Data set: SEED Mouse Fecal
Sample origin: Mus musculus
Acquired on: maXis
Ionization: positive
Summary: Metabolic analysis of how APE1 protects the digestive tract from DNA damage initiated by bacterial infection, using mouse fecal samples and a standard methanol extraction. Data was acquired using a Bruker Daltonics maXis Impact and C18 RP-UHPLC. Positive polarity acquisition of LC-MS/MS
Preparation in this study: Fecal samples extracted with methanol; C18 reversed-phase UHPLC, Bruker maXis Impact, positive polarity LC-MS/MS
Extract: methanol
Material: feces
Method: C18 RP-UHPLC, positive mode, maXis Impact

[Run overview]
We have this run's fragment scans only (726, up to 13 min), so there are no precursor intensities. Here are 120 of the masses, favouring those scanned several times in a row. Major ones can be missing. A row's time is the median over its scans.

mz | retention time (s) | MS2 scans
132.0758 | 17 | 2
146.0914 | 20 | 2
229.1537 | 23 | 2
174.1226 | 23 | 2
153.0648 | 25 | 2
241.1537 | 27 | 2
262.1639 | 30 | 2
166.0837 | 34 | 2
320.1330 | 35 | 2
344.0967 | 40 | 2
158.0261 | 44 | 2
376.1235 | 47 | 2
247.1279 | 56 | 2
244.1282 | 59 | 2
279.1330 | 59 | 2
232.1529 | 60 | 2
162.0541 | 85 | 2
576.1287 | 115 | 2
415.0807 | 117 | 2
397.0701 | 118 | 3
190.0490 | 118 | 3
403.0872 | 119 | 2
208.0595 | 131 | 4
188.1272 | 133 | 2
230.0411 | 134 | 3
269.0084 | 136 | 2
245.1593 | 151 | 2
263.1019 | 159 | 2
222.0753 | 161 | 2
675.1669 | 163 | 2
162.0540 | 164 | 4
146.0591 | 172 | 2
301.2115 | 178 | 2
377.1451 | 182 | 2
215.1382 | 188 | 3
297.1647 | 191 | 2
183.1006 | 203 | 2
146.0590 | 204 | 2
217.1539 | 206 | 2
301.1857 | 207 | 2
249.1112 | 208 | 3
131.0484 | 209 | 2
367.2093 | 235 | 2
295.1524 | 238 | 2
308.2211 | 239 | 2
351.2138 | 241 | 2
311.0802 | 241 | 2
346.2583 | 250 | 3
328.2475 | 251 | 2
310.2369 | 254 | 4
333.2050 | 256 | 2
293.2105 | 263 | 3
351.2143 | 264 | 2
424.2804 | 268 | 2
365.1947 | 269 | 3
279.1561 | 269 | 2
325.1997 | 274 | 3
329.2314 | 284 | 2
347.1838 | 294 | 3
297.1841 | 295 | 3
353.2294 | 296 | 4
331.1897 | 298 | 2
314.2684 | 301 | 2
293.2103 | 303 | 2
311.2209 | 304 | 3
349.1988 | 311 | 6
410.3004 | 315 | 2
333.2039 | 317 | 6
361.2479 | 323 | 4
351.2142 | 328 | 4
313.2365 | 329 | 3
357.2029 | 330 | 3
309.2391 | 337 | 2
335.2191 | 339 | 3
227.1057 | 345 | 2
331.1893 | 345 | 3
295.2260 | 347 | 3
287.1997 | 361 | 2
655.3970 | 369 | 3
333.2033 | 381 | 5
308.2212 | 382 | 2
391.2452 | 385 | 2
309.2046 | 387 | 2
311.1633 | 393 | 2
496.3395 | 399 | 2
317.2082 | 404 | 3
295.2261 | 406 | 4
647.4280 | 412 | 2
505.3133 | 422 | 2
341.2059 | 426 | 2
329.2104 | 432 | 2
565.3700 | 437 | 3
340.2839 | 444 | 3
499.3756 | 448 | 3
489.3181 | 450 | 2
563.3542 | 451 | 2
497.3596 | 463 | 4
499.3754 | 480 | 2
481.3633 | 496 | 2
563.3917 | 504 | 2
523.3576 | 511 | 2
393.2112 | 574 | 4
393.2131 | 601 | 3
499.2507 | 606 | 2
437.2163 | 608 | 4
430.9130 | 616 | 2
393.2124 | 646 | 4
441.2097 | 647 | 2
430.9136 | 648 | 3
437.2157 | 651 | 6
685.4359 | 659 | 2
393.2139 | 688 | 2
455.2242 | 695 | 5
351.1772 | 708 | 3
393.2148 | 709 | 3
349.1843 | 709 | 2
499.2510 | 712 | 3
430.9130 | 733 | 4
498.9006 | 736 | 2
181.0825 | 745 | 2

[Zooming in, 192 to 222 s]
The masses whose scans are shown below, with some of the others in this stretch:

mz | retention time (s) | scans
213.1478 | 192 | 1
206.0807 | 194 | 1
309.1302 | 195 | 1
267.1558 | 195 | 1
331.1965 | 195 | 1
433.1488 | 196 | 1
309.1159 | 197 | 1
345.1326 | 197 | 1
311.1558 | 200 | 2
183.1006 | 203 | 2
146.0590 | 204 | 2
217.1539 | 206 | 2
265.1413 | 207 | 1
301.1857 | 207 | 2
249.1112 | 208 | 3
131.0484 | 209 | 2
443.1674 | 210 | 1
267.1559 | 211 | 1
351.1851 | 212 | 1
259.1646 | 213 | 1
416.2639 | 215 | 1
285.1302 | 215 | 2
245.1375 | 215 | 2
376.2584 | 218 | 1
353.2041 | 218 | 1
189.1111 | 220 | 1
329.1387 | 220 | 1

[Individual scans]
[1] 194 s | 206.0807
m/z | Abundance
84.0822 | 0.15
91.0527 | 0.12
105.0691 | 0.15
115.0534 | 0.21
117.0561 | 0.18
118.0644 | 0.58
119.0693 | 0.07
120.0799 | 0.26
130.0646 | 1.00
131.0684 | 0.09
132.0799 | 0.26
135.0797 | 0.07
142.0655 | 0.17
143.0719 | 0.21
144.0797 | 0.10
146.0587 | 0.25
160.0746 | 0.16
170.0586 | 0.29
C11H11NO3, [M+H]+: Indolelactic acid or an isomer (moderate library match). c1cccc2[nH]cc(CC(O)C(=O)O)c12.
Annotated peaks: 170.0586: C11H8NO+ loss of 2 H2O; 160.0746: C10H10NO+ loss of CH2O2; 146.0587: C9H8NO+ loss of C2H4O2; 144.0797: C10H10N+ loss of CH2O3; 143.0719: C10H9N+•; 132.0799: C9H10N+ loss of C2H2O3; 130.0646: C9H8N+ loss of C2H4O3; 118.0644: C8H8N+ loss of C3H4O3; 117.0561: C8H7N+•; 115.0534: C9H7+ loss of C2H5NO3; 105.0691: C8H9+ loss of C3H3NO3

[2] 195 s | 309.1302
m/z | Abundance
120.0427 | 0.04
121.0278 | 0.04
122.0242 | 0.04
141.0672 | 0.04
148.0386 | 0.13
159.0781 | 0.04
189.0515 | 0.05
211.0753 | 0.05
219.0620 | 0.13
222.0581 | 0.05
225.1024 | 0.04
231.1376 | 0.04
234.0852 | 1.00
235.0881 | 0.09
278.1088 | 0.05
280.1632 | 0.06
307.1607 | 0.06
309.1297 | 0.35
Best ion formula, uncertain: C14H22NaO6+. Estimated probability 0.89.
Annotated peaks: 309.1297: precursor; 234.0852: C11H15NaO4+•; 219.0620: C10H12NaO4+ loss of C4H10O2; 189.0515: C9H10NaO3+ loss of C5H12O3; 121.0278: C7H5O2+

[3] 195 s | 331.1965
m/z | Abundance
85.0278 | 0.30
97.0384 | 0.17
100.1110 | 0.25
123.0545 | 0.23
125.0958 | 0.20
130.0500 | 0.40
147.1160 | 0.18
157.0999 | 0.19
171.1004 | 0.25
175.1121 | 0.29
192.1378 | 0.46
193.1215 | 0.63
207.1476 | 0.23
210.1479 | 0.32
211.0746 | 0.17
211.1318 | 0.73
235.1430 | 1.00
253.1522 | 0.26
Small ions: 147.1160 C11H15+, 130.0500 C5H8NO3+, 125.0958 C8H13O+, 100.1110 C6H14N+, 97.0384 C4H5N2O+, 85.0278 C4H5O2+. Formula candidates: C14H27N4O5+ 0.24.

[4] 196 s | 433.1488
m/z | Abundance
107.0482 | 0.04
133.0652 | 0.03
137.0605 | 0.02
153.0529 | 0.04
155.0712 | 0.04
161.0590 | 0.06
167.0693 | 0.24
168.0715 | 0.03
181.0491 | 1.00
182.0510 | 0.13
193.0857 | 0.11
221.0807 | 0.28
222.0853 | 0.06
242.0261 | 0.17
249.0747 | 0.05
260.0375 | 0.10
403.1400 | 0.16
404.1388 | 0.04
Best ion formula, uncertain: C22H25O9+. Estimated probability 0.77.
Annotated peaks: 249.0747: C13H13O5+ loss of C9H12O4; 221.0807: C12H13O4+; 193.0857: C11H13O3+; 181.0491: C9H9O4+; 167.0693: C9H11O3+; 161.0590: C10H9O2+; 153.0529: C8H9O3+

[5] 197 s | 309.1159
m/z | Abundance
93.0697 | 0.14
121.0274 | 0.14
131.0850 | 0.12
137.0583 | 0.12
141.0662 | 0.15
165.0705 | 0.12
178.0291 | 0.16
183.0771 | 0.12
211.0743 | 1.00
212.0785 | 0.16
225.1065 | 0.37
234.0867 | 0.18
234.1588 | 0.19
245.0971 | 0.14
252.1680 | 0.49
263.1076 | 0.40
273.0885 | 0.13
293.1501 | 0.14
Small ions: 131.0850 C10H11+, 93.0697 C7H9+.

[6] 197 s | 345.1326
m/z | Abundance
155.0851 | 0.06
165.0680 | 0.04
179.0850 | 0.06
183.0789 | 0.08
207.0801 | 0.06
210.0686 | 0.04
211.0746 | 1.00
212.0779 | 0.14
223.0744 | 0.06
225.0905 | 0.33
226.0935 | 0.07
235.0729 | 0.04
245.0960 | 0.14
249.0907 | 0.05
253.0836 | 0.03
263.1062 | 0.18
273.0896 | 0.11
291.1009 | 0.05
Likely formula C19H20O6 ([M+H]+, ion C19H21O6+). Estimated probability 0.94.
Chance of each structure for C19H20O6 [M+H]+: carpinontriol B, O=C1CCc2ccc(O)c(c2)-c2cc(ccc2O)CC(O)C(O)C1O 13%; Carpinontriol A, O=C1CC(O)C(O)Cc2ccc(O)c(c2)-c2cc(ccc2O)CC1O 11%; O=C1CC(O)Cc2ccc(O)c(c2)-c2cc(ccc2O)CC(O)C1O 4%; something else 72%
Annotated peaks: 291.1009: C19H15O3+ loss of 3 H2O; 273.0896: C19H13O2+; 263.1062: C18H15O2+; 249.0907: C17H13O2+; 245.0960: C18H13O+; 225.0905: C15H13O2+ loss of C4H8O4; 223.0744: C15H11O2+ loss of C4H10O4; 211.0746: C14H11O2+ loss of C5H10O4; 207.0801: C15H11O+ loss of C4H10O5; 183.0789: C13H11O+ loss of C6H10O5; 179.0850: C14H11+ loss of C5H10O6; 165.0680: C13H9+ loss of C6H12O6; 155.0851: C12H11+ loss of C7H10O6

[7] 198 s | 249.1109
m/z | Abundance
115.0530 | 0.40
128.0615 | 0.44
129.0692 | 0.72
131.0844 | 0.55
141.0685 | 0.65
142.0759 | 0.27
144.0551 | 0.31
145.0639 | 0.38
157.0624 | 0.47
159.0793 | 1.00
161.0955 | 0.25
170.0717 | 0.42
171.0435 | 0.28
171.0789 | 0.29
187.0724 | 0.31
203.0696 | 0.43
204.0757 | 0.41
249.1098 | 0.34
Ion formula C14H17O4+; adduct and structure open. Estimated probability 1.00.
Annotated peaks: 249.1098: precursor; 203.0696: C12H11O3+ loss of C2H6O; 171.0789: C12H11O+ loss of C2H6O3; 171.0435: C11H7O2+; 170.0717: C12H10O+•; 161.0955: C11H13O+ loss of C3H4O3; 159.0793: C11H11O+ loss of C3H6O3; 145.0639: C10H9O+ loss of C4H8O3; 141.0685: C11H9+ loss of C3H8O4; 131.0844: C10H11+ loss of C4H6O4; 129.0692: C10H9+ loss of C4H8O4; 128.0615: C10H8+•; 115.0530: C9H7+ loss of C5H10O4

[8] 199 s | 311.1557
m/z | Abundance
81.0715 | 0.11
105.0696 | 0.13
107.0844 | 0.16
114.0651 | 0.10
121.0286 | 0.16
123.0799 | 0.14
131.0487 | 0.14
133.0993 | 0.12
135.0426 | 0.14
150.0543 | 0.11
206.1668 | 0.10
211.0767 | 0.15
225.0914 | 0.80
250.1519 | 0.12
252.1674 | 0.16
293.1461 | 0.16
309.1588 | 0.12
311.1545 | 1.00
Small ions: 123.0799 C8H11O+, 114.0651 C4H8N3O+, 107.0844 C8H11+, 105.0696 C8H9+.

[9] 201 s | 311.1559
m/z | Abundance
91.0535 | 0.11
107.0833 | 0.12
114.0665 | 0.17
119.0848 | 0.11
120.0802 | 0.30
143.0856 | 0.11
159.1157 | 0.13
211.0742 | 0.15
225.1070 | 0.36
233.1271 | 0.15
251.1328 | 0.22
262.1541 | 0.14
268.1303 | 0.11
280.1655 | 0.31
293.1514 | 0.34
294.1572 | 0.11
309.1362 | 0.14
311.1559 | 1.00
Small ions: 159.1157 C12H15+, 143.0856 C11H11+, 120.0802 C8H10N+, 119.0848 C9H11+, 91.0535 C7H7+.

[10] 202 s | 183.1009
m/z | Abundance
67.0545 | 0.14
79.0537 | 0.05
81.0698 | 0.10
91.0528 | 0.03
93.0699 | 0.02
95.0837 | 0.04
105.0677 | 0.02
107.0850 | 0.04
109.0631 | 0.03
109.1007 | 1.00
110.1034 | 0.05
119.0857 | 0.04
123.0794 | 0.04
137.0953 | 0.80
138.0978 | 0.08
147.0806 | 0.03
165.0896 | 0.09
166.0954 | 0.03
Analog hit: Terrein | CCCC1CC(=O)C(=O)C1=O | [M+H]+ | delta +28.0313 | +C2H4. 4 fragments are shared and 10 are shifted. That gives C10H14O3 ([M+H]+). Treat the relationship as a lead only.
Annotated peaks: 165.0896: C10H13O2+ loss of H2O; 147.0806: C10H11O+ loss of 2 H2O; 137.0953: C9H13O+ loss of CH2O2; 123.0794: C8H11O+ loss of C2H4O2; 119.0857: C9H11+ loss of CH2O2 + H2O; 109.1007: C8H13+ loss of C2H2O3; 107.0850: C8H11+ loss of C2H4O3; 93.0699: C7H9+ loss of C3H6O3; 91.0528: C7H7+ loss of C3H8O3; 81.0698: C6H9+ loss of C4H6O3; 79.0537: C6H7+ loss of C4H8O3; 67.0545: C5H7+ loss of C5H8O3

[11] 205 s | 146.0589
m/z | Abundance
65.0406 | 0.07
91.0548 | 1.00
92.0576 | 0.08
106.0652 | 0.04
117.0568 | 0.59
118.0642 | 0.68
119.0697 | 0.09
Ion formula C9H8NO+; adduct and structure open. A better scan would help confirm this. Estimated probability 0.91.
Annotated peaks: 118.0642: C8H8N+ loss of CO; 117.0568: C8H7N+•

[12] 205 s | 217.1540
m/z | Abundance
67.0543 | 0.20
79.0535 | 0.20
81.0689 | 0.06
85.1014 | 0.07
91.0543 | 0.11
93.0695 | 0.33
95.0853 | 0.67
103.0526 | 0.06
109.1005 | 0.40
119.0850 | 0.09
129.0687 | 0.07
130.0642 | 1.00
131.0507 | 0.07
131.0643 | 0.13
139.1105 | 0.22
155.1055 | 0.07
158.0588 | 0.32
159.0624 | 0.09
Best ion formula, uncertain: C10H21N2O3+. This spectrum alone may not be enough to confirm it. Estimated probability 0.82.
Annotated peaks: 155.1055: C9H15O2+ loss of CH6N2O; 139.1105: C9H15O+ loss of CH6N2O2; 119.0850: C9H11+; 109.1005: C8H13+ loss of C2H8N2O3; 95.0853: C7H11+ loss of C3H10N2O3; 93.0695: C7H9+; 91.0543: C7H7+; 85.1014: C6H13+ loss of C4H8N2O3; 81.0689: C6H9+ loss of C4H12N2O3; 79.0535: C6H7+; 67.0543: C5H7+ loss of C5H14N2O3

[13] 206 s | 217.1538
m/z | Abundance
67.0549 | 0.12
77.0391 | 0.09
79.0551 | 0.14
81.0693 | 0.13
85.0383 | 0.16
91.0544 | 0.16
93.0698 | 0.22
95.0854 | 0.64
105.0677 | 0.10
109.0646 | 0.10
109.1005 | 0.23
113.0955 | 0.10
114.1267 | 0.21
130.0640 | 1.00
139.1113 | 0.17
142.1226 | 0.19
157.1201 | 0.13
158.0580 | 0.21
Best ion formula, uncertain: C10H21N2O3+. This spectrum alone may not be enough to confirm it. Estimated probability 0.81.
Annotated peaks: 142.1226: C8H16NO+ loss of C2H5NO2; 139.1113: C9H15O+ loss of CH6N2O2; 114.1267: C7H16N+ loss of C3H5NO3; 113.0955: C7H13O+ loss of C3H8N2O2; 109.1005: C8H13+ loss of C2H8N2O3; 109.0646: C7H9O+; 95.0854: C7H11+ loss of C3H10N2O3; 93.0698: C7H9+; 91.0544: C7H7+; 85.0383: C3H5N2O+ loss of C7H16O2; 81.0693: C6H9+ loss of C4H12N2O3; 77.0391: C6H5+

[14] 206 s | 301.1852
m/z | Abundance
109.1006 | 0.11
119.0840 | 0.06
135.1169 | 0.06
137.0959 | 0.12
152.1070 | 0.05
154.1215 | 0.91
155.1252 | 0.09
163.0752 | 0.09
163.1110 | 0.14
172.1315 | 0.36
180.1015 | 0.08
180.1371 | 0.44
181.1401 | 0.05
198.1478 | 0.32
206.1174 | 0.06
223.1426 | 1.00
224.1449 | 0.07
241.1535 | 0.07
Small ions: 152.1070 C9H14NO+, 135.1169 C10H15+, 119.0840 C9H11+. Formula candidates: C13H25N4O4+ 0.10.

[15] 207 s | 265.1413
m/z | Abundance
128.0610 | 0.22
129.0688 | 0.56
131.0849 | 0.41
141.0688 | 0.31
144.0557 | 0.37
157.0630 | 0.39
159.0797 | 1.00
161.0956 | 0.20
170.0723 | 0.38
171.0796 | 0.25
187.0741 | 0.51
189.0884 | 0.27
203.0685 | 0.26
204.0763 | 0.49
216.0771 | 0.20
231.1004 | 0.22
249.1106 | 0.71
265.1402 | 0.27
Small ions: 131.0849 C10H11+, 129.0688 C10H9+. Formula candidates: C15H21O4+ 0.33.

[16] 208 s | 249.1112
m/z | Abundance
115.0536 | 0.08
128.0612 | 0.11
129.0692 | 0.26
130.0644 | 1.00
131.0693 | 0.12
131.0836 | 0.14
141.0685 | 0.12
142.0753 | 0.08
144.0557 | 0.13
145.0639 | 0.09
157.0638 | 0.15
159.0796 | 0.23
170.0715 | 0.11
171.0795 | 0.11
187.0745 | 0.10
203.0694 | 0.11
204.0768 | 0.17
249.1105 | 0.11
Best ion formula, uncertain: C14H17O4+. Estimated probability 0.83.
Annotated peaks: 249.1105: precursor; 204.0768: C12H12O3+•; 203.0694: C12H11O3+ loss of C2H6O; 187.0745: C12H11O2+ loss of C2H6O2; 171.0795: C12H11O+ loss of C2H6O3; 170.0715: C12H10O+•; 159.0796: C11H11O+ loss of C3H6O3; 157.0638: C11H9O+ loss of C3H8O3; 145.0639: C10H9O+ loss of C4H8O3; 144.0557: C10H8O+•; 141.0685: C11H9+ loss of C3H8O4; 129.0692: C10H9+ loss of C4H8O4; 128.0612: C10H8+•; 115.0536: C9H7+ loss of C5H10O4

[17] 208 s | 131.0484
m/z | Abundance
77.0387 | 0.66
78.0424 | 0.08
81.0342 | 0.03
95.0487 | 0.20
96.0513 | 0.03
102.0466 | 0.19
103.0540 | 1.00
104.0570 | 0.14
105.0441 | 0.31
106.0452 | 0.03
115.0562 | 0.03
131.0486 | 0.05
Ion formula C9H7O+; adduct and structure open. Estimated probability 1.00.
Annotated peaks: 131.0486: precursor; 103.0540: C8H7+ loss of CO; 102.0466: C8H6+•; 77.0387: C6H5+ loss of C3H2O

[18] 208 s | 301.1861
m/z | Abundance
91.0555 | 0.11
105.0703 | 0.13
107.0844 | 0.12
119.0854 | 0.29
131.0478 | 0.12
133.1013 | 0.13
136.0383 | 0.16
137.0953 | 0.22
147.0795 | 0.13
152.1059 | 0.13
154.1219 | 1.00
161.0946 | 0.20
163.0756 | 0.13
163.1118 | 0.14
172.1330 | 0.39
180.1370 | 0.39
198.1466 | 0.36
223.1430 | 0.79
Small ions: 172.1330 C9H18NO2+, 154.1219 C9H16NO+, 107.0844 C8H11+. Formula candidates: C13H25N4O4+ 0.19.

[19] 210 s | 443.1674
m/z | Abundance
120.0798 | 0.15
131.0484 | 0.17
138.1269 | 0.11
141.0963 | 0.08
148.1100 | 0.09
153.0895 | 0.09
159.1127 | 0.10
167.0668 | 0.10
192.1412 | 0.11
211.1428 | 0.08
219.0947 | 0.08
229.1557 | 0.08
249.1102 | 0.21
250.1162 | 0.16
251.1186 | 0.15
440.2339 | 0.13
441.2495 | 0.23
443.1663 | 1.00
Small ions: 138.1269 C9H16N+, 120.0798 C8H10N+.

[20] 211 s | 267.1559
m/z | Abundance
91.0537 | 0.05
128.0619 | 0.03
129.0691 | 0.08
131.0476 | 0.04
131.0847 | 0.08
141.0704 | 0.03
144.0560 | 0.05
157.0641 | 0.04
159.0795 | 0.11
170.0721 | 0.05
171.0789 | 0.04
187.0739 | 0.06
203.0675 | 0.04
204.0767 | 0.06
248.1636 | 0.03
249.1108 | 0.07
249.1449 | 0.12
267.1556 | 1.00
Ion formula C13H24NaO4+; adduct and structure open. This ion alone may not settle the call.

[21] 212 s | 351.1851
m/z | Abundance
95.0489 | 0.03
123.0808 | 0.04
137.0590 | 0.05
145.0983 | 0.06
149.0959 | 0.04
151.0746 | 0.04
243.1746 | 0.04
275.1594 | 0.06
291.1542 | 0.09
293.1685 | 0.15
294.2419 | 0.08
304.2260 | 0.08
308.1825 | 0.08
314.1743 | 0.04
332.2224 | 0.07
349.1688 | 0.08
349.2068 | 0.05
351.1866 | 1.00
Small ions: 149.0959 C10H13O+, 95.0489 C6H7O+.

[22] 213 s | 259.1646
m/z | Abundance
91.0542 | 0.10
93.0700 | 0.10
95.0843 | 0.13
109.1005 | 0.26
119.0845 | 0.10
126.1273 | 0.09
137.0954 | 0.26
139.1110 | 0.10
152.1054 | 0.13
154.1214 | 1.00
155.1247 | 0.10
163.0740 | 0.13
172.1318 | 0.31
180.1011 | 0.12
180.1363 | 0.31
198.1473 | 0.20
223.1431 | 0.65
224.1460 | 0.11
Likely formula C12H22N2O4 ([M+H]+, ion C12H23N2O4+). Estimated probability 0.80.
Annotated peaks: 223.1431: C12H19N2O2+ loss of 2 H2O; 198.1473: C11H20NO2+ loss of CH3NO2; 180.1011: C10H14NO2+; 172.1318: C9H18NO2+ loss of C3H5NO2; 163.0740: C10H11O2+; 154.1214: C9H16NO+ loss of C3H7NO3; 152.1054: C9H14NO+ loss of C3H9NO3; 139.1110: C9H15O+ loss of C3H8N2O3; 137.0954: C9H13O+ loss of C3H10N2O3; 126.1273: C8H16N+ loss of C4H7NO4; 119.0845: C9H11+; 109.1005: C8H13+ loss of C4H10N2O4; 95.0843: C7H11+ loss of C5H12N2O4; 93.0700: C7H9+ loss of C5H14N2O4; 91.0542: C7H7+

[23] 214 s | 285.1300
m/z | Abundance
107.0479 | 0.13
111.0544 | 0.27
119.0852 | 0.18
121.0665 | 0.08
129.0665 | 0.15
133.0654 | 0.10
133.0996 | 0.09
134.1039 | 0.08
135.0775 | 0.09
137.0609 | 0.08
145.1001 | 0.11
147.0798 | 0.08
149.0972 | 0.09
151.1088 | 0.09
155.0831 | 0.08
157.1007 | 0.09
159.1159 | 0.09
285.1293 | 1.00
Small ions: 159.1159 C12H15+, 157.1007 C12H13+, 145.1001 C11H13+, 119.0852 C9H11+, 111.0544 C5H7N2O+.

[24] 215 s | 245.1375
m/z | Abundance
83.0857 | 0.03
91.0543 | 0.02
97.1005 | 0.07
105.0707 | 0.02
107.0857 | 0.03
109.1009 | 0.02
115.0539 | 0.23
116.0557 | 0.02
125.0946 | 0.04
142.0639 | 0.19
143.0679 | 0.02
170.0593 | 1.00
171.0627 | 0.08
Best ion formula, uncertain: C12H21O5+. This spectrum alone may not be enough to confirm it. Much of the strong signal is not assigned to this ion.

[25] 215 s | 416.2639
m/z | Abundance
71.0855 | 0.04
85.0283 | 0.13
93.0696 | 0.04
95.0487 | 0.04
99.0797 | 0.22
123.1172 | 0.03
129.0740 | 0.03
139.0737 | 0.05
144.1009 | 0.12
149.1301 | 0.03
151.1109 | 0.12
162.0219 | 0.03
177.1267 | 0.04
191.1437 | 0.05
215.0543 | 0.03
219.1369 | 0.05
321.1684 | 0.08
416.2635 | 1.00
Small ions: 95.0487 C6H7O+, 93.0696 C7H9+, 85.0283 C4H5O2+, 71.0855 C5H11+.

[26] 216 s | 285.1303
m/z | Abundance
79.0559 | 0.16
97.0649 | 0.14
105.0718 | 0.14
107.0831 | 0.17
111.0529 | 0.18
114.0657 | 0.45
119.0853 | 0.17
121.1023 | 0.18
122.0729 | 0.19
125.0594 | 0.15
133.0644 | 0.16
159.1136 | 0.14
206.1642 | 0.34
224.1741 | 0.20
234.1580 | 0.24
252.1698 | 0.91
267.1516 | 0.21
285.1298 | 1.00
Small ions: 119.0853 C9H11+, 97.0649 C6H9O+.

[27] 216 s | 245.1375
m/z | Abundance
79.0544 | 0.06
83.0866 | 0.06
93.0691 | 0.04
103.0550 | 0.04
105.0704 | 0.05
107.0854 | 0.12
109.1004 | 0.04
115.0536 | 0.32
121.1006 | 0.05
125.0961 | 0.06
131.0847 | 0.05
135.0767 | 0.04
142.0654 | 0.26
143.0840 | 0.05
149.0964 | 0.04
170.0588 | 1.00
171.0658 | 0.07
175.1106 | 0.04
Best ion formula, uncertain: C12H21O5+. This spectrum alone may not be enough to confirm it.

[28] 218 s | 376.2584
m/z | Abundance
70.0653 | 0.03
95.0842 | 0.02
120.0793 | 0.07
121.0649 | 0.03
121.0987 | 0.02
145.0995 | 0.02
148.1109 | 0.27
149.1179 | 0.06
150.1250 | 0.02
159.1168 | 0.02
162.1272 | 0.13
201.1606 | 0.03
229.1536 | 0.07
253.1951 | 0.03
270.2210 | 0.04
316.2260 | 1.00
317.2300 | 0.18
Best ion formula, uncertain: C21H34N3O3+. This spectrum alone may not be enough to confirm it. Estimated probability 0.60.
Chance of each structure for C21H33N3O3 [M+H]+: CC(C)(C)C(=O)Nc1cc(NC(=O)C(C)(C)C)cc(NC(=O)C(C)(C)C)c1 30%; something else 70%
Annotated peaks: 316.2260: C20H30NO2+ loss of CH4N2O; 229.1536: C11H21N2O3+ loss of C10H13N; 162.1272: C11H16N+; 148.1109: C10H14N+; 120.0793: C8H10N+

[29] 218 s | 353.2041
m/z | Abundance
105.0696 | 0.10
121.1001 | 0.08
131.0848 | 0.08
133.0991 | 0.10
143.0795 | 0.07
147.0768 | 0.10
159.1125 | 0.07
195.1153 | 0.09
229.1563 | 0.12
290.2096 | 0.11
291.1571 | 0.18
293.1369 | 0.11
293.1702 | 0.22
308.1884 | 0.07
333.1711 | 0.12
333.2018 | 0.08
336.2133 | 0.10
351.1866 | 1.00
Small ions: 131.0848 C10H11+, 121.1001 C9H13+, 105.0696 C8H9+.

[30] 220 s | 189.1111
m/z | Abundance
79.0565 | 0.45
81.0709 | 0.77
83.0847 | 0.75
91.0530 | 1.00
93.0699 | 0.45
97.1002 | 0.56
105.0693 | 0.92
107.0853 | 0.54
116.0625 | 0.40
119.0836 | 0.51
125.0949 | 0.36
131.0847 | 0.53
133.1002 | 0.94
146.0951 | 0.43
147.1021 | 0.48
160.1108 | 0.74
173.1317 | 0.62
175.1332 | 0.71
Likely formula C9H16O4 ([M+H]+, ion C9H17O4+).

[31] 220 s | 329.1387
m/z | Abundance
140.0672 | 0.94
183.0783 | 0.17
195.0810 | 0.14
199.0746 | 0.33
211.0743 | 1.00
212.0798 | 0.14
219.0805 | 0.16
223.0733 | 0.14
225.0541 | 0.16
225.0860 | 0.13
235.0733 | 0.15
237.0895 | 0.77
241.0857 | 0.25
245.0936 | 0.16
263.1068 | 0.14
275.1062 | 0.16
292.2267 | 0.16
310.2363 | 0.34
Likely formula C19H20O5 ([M+H]+, ion C19H21O5+). Estimated probability 0.89.
Chance of each structure for C19H20O5 [M+H]+: O=C1CCc2ccc(O)c(c2)-c2cc(ccc2O)CC(O)C(O)C1 12%; Casuarinondiol, O=C1CCC(O)Cc2ccc(O)c(c2)-c2cc(ccc2O)CC1O 8%; O=C1CCc2ccc(O)c(c2)-c2cc(ccc2O)CC(O)CC1O 6%; something else 74%
Annotated peaks: 275.1062: C19H15O2+ loss of 3 H2O; 263.1068: C18H15O2+; 245.0936: C18H13O+; 241.0857: C15H13O3+ loss of C4H8O2; 237.0895: C16H13O2+ loss of C3H8O3; 235.0733: C16H11O2+; 225.0541: C14H9O3+ loss of C5H12O2; 223.0733: C15H11O2+ loss of C4H10O3; 219.0805: C16H11O+; 211.0743: C14H11O2+ loss of C5H10O3; 199.0746: C13H11O2+ loss of C6H10O3

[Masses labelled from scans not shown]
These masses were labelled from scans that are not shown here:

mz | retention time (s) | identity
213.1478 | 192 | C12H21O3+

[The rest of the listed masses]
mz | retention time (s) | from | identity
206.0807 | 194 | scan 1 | tentatively Indolelactic acid or an isomer, C11H11NO3 [M+H]+
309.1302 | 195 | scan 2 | tentatively C14H22NaO6+
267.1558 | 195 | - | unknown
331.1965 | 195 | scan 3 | unknown
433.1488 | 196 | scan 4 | tentatively C22H25O9+
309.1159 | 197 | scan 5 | unknown
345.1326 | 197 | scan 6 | probably C19H20O6 [M+H]+
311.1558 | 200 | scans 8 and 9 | unknown
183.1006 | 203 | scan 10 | probably C10H14O3 [M+H]+
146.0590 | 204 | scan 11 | probably C9H8NO+
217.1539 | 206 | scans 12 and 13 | tentatively C10H21N2O3+
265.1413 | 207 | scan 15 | unknown
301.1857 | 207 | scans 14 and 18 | unknown
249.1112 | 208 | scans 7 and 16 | C14H17O4+
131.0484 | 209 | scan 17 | C9H7O+
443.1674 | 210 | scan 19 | unknown
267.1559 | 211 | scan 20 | probably C13H24NaO4+
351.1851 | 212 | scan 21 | unknown
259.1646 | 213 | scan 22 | probably C12H22N2O4 [M+H]+
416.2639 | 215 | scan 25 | unknown
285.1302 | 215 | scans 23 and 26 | unknown
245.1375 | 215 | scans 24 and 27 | tentatively C12H21O5+ (the spectrum may be mixed)
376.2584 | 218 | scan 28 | tentatively C21H34N3O3+
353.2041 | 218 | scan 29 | unknown
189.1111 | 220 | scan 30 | probably C9H16O4 [M+H]+
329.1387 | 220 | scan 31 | probably C19H20O5 [M+H]+